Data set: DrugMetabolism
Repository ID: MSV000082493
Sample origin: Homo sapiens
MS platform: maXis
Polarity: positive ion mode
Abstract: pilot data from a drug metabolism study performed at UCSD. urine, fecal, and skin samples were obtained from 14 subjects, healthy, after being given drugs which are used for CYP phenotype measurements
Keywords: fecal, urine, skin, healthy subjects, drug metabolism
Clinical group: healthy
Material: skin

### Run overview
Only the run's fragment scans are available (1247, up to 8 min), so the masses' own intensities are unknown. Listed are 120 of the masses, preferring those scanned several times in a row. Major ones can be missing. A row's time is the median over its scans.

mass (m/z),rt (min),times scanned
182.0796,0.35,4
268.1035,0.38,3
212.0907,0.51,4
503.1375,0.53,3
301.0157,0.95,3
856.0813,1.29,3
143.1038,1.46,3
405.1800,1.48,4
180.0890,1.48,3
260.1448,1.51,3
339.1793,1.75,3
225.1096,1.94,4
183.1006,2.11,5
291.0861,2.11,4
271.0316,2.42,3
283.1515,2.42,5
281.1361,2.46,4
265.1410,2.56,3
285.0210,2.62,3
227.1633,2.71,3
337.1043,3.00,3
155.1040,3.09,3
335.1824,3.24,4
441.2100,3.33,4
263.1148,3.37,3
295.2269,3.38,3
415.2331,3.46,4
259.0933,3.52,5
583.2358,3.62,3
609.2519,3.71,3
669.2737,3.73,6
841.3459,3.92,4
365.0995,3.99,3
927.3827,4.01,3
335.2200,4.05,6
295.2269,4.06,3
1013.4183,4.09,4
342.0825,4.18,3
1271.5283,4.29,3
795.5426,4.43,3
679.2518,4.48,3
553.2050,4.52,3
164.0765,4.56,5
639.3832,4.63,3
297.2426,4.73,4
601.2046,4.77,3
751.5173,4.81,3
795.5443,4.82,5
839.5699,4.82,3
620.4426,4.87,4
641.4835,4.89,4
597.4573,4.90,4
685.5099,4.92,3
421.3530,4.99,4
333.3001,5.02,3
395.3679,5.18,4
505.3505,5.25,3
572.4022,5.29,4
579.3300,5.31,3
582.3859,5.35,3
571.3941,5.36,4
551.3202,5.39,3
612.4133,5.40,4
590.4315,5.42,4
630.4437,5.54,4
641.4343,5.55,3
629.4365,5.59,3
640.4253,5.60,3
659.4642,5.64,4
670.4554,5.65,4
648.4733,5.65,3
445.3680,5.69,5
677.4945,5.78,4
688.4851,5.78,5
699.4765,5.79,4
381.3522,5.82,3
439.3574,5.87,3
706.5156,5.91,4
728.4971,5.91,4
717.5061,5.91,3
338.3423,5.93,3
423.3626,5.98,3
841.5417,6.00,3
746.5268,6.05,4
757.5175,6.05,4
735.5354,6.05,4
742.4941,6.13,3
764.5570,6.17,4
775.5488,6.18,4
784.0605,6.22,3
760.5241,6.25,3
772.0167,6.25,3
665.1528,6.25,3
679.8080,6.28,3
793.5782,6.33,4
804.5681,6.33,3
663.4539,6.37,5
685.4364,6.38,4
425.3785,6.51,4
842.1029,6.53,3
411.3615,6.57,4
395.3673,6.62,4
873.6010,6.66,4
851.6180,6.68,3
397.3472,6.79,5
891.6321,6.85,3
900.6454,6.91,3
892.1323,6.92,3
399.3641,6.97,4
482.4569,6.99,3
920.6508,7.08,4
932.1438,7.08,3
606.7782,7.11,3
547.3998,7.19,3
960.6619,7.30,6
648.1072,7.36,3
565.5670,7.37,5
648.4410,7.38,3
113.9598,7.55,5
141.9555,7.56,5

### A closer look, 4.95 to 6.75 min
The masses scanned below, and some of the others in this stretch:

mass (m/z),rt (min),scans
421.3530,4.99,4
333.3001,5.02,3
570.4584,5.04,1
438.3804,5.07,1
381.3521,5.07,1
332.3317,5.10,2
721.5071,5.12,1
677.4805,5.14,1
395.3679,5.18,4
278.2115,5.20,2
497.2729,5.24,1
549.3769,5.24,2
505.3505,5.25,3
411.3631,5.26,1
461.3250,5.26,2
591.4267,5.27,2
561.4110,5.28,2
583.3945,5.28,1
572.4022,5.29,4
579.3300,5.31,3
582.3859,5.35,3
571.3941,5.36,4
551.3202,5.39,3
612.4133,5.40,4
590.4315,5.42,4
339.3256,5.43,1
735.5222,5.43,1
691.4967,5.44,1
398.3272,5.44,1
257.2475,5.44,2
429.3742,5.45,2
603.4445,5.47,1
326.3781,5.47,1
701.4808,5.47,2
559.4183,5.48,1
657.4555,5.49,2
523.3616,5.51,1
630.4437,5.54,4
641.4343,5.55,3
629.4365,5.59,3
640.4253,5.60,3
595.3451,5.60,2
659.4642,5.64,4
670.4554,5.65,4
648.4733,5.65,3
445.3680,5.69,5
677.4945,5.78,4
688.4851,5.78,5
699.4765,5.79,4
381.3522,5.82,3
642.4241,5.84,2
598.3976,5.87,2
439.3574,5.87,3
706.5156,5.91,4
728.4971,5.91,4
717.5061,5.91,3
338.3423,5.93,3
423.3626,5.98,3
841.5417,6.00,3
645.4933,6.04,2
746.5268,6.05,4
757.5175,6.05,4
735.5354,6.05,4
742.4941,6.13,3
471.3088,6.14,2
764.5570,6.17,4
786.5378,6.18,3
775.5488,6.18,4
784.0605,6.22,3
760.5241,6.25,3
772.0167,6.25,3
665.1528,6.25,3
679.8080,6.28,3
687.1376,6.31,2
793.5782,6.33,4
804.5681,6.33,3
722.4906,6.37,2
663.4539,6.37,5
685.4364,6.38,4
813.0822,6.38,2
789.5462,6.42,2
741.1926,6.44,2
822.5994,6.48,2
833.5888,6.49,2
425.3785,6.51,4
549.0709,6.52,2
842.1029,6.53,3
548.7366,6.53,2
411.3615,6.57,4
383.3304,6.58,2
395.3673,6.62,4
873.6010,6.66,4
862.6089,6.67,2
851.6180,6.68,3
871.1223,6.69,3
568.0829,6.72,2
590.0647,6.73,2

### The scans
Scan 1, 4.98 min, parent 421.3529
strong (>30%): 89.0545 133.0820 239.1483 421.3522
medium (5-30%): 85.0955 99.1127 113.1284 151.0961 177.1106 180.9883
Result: Composition C23H49O6+; not identified further. A better scan would help confirm this.

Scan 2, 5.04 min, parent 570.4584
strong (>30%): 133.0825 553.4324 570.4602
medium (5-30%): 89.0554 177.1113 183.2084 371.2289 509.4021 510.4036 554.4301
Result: Ion C29H64NO9+, likely [M+NH4]+ of C29H60O9; structure open. Confidence 0.93. Likely class: Organooxygen compounds. A better scan would help confirm this.
Annotated peaks: m/z 177.1113 C8H17O4+; m/z 183.2084 C13H27+; m/z 371.2289 C16H35O9+; m/z 509.4021 C27H57O8+ (loss of C2H7NO); m/z 553.4324 C29H61O9+ (loss of NH3); m/z 570.4602 C29H64NO9+ (precursor)
Chance of each structure for C29H60O9 [M+NH4]+: CCCCCCCCCCCCCOCCOCCOCCOCCOCCOCCOCCOCCO, p=0.25; CC(C)CCCCCCCCCCOCCOCCOCCOCCOCCOCCOCCOCCO, p=0.09; none of these, p=0.66

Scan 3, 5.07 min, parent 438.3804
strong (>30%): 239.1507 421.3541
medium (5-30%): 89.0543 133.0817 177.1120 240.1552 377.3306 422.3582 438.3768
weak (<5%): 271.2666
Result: Ion C23H52NO6+, likely [M+NH4]+ of C23H48O6; structure open. A better scan would help confirm this. Confidence 0.72.
Annotated peaks: m/z 421.3541 C23H49O6+ (loss of NH3); m/z 438.3768 C23H52NO6+ (precursor)
Chance of each structure for C23H48O6 [M+NH4]+: 2-[2-[2-[2-(2-tridecoxyethoxy)ethoxy]ethoxy]ethoxy]ethanol, CCCCCCCCCCCCCOCCOCCOCCOCCOCCO, p=0.10; CC(C)CCCCCCCCCCOCCOCCOCCOCCOCCO, p=0.03; none of these, p=0.87

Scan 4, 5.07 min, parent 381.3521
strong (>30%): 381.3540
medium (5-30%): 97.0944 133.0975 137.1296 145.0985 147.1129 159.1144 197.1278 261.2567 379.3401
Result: Tentative composition C28H45+. A better scan would help confirm this.

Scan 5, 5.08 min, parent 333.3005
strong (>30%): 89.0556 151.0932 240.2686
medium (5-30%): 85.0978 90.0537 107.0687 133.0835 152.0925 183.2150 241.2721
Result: Tentative composition C19H41O4+.

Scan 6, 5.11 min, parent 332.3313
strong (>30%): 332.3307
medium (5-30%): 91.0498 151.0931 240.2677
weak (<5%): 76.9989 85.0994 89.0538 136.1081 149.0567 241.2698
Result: Likely Benzyl-dimethyl-tetradecylammonium, CCCCCCCCCCCCCC[N+](C)(C)Cc1ccccc1 or a close isomer (C23H42N, [M]+). Confidence 0.88. Likely class: Benzene and substituted derivatives. A better scan would help confirm this.
Annotated peaks: m/z 85.0994 C6H13+; m/z 240.2677 C16H34N+ (loss of C7H8); m/z 332.3307 C23H42N+ (precursor)

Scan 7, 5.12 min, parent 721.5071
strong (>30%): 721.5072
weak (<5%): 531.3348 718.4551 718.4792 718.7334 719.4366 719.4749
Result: Tentative composition C36H74NaO12+. Another ion of the same compound would help confirm this.

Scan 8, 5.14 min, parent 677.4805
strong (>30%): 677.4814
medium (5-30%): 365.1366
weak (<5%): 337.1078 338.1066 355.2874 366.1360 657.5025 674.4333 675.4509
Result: Tentative composition C34H70NaO11+. Another ion of the same compound would help confirm this.

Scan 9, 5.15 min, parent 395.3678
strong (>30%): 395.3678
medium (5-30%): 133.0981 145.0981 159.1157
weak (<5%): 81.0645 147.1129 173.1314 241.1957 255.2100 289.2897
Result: Tentative composition C29H47+. A better scan would help confirm this.

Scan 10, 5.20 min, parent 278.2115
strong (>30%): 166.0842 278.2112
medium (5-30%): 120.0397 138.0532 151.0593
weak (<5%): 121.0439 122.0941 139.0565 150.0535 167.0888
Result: Tentatively 2-Ethylhexyl 4-(dimethylamino)benzoate, CCCCC(CC)COC(=O)c1ccc(N(C)C)cc1 (C17H27NO2, [M+H]+). A better scan would help confirm this. Confidence 0.53.
Annotated peaks: m/z 138.0532 C7H8NO2+; m/z 166.0842 C9H12NO2+; m/z 278.2112 C17H28NO2+ (precursor)
Chance of each structure for C17H27NO2 [M+H]+: 2-Ethylhexyl 4-(dimethylamino)benzoate, CCCCC(CC)COC(=O)c1ccc(N(C)C)cc1, p=0.53; Terbucarb, CNC(=O)Oc1c(C(C)(C)C)cc(C)cc1C(C)(C)C, p=0.07; none of these, p=0.40

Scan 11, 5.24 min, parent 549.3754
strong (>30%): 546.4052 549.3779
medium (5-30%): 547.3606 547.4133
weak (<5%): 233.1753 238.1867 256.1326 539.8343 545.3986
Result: Tentative composition C32H53O7+. A better scan would help confirm this.

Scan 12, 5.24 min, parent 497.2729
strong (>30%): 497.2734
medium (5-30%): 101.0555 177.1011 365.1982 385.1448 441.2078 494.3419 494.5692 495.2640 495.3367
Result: Tentative composition C28H43NaO4P+. Another ion of the same compound would help confirm this.

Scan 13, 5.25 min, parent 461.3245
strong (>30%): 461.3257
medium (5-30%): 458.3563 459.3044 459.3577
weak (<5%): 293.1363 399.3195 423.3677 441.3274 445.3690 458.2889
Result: Tentative composition C28H45O5+. A better scan would help confirm this.

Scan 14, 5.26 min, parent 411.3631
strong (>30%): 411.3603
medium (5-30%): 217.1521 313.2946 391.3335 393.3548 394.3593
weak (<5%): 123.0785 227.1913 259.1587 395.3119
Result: Tentative composition C29H47O+. A better scan would help confirm this.

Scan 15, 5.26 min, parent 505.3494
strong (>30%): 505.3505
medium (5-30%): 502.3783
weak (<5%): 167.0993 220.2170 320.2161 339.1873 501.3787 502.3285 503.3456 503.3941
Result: Tentative composition C28H50NaO6+. Another ion of the same compound would help confirm this.

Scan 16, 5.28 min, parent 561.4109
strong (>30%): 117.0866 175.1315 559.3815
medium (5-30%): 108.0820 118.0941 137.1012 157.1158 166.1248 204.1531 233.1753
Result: Tentative composition C34H57O6+. A better scan would help confirm this. Much of the strong signal is not assigned to this ion.

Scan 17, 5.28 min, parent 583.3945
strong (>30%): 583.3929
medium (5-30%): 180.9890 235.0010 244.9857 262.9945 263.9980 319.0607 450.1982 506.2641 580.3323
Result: Tentative composition C34H56NaO6+. Another ion of the same compound would help confirm this.

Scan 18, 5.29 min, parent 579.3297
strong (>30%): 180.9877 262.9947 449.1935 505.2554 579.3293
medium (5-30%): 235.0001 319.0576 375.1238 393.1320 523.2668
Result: Tentative composition C28H52O10P+. Confidence 0.67.
Annotated peaks: m/z 180.9877 C4H6O6P+; m/z 393.1320 C16H26O9P+; m/z 449.1935 C20H34O9P+; m/z 505.2554 C24H42O9P+ (loss of C4H10O); m/z 523.2668 C24H44O10P+ (loss of C4H8); m/z 579.3293 C28H52O10P+ (precursor)

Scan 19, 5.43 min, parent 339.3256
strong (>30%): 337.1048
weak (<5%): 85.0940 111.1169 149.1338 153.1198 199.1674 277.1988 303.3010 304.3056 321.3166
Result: Composition C22H43O2+; not identified further. A better scan would help confirm this. Much of the strong signal is not assigned to this ion.

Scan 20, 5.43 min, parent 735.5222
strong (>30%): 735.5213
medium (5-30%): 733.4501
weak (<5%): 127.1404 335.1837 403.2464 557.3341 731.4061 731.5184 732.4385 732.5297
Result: Tentative composition C37H76NaO12+. Another ion of the same compound would help confirm this.

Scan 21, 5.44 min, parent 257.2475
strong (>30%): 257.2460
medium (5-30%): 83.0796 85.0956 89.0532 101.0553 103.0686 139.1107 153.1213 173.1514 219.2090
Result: Tentative composition C16H33O2+.

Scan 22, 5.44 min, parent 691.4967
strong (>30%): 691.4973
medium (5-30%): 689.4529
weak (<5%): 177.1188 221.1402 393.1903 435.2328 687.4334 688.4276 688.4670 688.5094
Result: Tentative composition C35H72NaO11+. Another ion of the same compound would help confirm this.

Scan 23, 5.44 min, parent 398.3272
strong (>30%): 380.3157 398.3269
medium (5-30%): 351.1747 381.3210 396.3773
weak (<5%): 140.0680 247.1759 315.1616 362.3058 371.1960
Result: Tentative composition C23H44NO4+. A better scan would help confirm this. Confidence 0.80.
Annotated peaks: m/z 362.3058 C23H40NO2+ (loss of 2 H2O); m/z 380.3157 C23H42NO3+ (loss of H2O); m/z 398.3269 C23H44NO4+ (precursor)

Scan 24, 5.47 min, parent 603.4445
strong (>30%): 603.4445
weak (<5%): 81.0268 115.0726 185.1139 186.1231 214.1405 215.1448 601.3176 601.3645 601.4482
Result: Composition C31H64NaO9+; not identified further. Another ion of the same compound would help confirm this.

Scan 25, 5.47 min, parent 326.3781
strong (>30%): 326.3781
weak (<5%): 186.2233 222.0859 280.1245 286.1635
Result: Tentative composition C22H48N+.

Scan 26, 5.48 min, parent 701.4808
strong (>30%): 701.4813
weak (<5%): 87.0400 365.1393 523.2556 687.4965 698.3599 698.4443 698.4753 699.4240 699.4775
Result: Tentative composition C36H70NaO11+. A better scan would help confirm this.

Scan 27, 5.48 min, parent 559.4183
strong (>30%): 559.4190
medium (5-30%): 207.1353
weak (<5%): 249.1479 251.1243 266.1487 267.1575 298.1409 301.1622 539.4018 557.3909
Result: Ion C29H60NaO8+, likely [M+Na]+ of C29H60O8; structure open. Another ion of the same compound would help confirm this. Confidence 0.87.
Annotated peaks: m/z 249.1479 C15H21O3+; m/z 559.4190 C29H60NaO8+ (precursor)

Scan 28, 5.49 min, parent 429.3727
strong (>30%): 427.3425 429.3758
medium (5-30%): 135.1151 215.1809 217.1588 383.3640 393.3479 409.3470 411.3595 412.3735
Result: Tentative composition C29H49O2+.

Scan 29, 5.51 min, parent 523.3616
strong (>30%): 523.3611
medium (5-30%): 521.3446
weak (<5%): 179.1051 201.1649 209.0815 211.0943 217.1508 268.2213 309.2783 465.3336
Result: Tentative composition C28H52NaO7+. A better scan would help confirm this.

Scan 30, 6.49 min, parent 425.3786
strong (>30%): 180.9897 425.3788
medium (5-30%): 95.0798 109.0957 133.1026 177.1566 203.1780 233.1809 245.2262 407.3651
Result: Tentative composition C30H49O+.

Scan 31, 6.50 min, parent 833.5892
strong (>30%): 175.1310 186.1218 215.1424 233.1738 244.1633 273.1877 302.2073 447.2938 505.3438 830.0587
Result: Tentative composition C48H83NO8P+. The selected precursor is its M+1 isotope peak. Confidence 0.60.

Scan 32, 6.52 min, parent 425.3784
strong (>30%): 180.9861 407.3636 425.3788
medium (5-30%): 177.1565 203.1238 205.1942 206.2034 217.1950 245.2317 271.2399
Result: Tentative composition C30H49O+.

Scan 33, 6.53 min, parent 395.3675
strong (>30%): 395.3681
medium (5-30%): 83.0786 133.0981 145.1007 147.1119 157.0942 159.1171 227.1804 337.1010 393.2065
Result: Tentative composition C29H47+.

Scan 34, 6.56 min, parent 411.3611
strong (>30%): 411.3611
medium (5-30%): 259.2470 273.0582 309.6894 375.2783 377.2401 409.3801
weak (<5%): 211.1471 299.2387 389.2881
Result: Tentative composition C29H47O+. A better scan would help confirm this.

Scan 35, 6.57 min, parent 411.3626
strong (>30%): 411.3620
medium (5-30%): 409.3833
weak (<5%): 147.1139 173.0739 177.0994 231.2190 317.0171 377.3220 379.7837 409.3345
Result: Tentative composition C29H47O+. A better scan would help confirm this.

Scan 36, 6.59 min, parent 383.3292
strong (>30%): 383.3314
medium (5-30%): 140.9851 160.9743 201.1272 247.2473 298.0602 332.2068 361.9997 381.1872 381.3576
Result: Tentative composition C27H43O+. A better scan would help confirm this.

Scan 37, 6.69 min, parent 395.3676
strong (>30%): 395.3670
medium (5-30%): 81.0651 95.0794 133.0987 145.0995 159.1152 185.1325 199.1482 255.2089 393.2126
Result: Tentative composition C29H47+. A better scan would help confirm this.

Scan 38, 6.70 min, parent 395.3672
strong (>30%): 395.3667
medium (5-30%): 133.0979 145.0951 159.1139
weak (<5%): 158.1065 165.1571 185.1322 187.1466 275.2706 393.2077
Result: Tentative composition C29H47+.

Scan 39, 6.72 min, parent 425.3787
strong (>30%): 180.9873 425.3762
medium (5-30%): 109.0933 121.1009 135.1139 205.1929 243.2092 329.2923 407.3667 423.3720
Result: Tentative composition C30H49O+.

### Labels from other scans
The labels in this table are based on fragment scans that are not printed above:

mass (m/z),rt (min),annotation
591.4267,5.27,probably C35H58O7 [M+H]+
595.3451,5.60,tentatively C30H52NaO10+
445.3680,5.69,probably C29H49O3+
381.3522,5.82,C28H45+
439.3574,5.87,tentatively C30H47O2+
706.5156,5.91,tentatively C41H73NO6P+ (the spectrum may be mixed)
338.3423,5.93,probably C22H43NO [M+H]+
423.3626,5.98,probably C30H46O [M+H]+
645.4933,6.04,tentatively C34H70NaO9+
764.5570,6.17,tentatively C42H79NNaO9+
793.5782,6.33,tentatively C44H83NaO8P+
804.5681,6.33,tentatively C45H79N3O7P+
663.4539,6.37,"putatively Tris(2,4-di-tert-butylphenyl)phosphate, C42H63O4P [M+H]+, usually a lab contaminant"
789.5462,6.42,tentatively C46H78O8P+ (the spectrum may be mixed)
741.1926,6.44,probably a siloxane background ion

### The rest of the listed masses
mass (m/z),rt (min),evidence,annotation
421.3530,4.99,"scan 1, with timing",probably [M+H]+ of the molecule that gives 438.3804 (C23H48O6)
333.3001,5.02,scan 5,tentatively C19H41O4+
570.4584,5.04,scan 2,probably C29H60O9 [M+NH4]+
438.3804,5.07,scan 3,probably C23H48O6 [M+NH4]+
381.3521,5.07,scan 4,tentatively C28H45+
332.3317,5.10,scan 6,"likely Benzyl-dimethyl-tetradecylammonium or an isomer, C23H42N [M]+, usually a lab contaminant"
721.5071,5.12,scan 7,tentatively C36H74NaO12+
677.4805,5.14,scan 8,tentatively C34H70NaO11+
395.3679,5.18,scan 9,tentatively C29H47+
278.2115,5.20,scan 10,"tentatively 2-Ethylhexyl 4-(dimethylamino)benzoate, C17H27NO2 [M+H]+"
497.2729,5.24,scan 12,tentatively C28H43NaO4P+
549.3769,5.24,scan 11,tentatively C32H53O7+
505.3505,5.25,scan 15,tentatively C28H50NaO6+
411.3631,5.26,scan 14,tentatively C29H47O+
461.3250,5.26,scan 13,tentatively C28H45O5+
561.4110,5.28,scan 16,tentatively C34H57O6+ (the spectrum may be mixed)
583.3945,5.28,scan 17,tentatively C34H56NaO6+
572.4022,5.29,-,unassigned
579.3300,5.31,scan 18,tentatively C28H52O10P+
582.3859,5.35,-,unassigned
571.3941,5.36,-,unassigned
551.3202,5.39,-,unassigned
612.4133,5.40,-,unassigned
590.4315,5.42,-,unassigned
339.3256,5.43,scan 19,probably C22H43O2+ (the spectrum may be mixed)
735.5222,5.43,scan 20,tentatively C37H76NaO12+
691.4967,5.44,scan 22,tentatively C35H72NaO11+
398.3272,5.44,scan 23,tentatively C23H44NO4+
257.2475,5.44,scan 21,tentatively C16H33O2+
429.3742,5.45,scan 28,tentatively C29H49O2+
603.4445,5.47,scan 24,probably C31H64NaO9+
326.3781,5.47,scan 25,tentatively C22H48N+
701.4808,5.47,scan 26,tentatively C36H70NaO11+
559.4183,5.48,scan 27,probably C29H60O8 [M+Na]+
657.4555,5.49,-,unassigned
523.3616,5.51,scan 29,tentatively C28H52NaO7+
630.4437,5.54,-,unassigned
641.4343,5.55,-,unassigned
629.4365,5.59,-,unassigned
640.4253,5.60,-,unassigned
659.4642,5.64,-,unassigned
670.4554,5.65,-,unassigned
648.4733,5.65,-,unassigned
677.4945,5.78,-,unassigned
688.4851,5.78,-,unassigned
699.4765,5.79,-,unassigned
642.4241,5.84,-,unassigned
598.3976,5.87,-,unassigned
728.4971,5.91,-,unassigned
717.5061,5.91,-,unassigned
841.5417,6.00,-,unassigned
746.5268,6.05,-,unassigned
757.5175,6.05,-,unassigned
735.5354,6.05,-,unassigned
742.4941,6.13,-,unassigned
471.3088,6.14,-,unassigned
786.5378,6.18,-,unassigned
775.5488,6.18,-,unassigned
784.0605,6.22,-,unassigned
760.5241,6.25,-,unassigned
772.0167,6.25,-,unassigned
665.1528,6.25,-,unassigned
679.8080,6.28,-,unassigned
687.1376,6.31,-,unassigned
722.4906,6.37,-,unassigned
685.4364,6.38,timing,"probably [M+Na]+ of the molecule that gives 663.4539 (putatively Tris(2,4-di-tert-butylphenyl)phosphate), usually a lab contaminant"
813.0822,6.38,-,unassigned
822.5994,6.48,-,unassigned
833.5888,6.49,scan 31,perhaps an isotope peak of C48H83NO8P+
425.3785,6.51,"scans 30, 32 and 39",tentatively C30H49O+
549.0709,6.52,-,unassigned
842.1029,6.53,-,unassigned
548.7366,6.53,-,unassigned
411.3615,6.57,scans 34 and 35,tentatively C29H47O+
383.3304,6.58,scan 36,tentatively C27H43O+
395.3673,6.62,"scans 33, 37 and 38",tentatively C29H47+
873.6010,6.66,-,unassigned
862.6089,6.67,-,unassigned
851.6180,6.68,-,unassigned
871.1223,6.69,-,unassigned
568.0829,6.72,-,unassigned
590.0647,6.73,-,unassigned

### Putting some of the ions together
- At 5.07 min, 2 masses probably come from one molecule, C23H48O6: 438.3804 [M+NH4]+ and 421.3530 [M+H]+.
- At 6.37 min, 2 masses probably come from one molecule, putatively Tris(2,4-di-tert-butylphenyl)phosphate (C42H63O4P), usually a lab contaminant: 663.4539 [M+H]+ and 685.4364 [M+Na]+.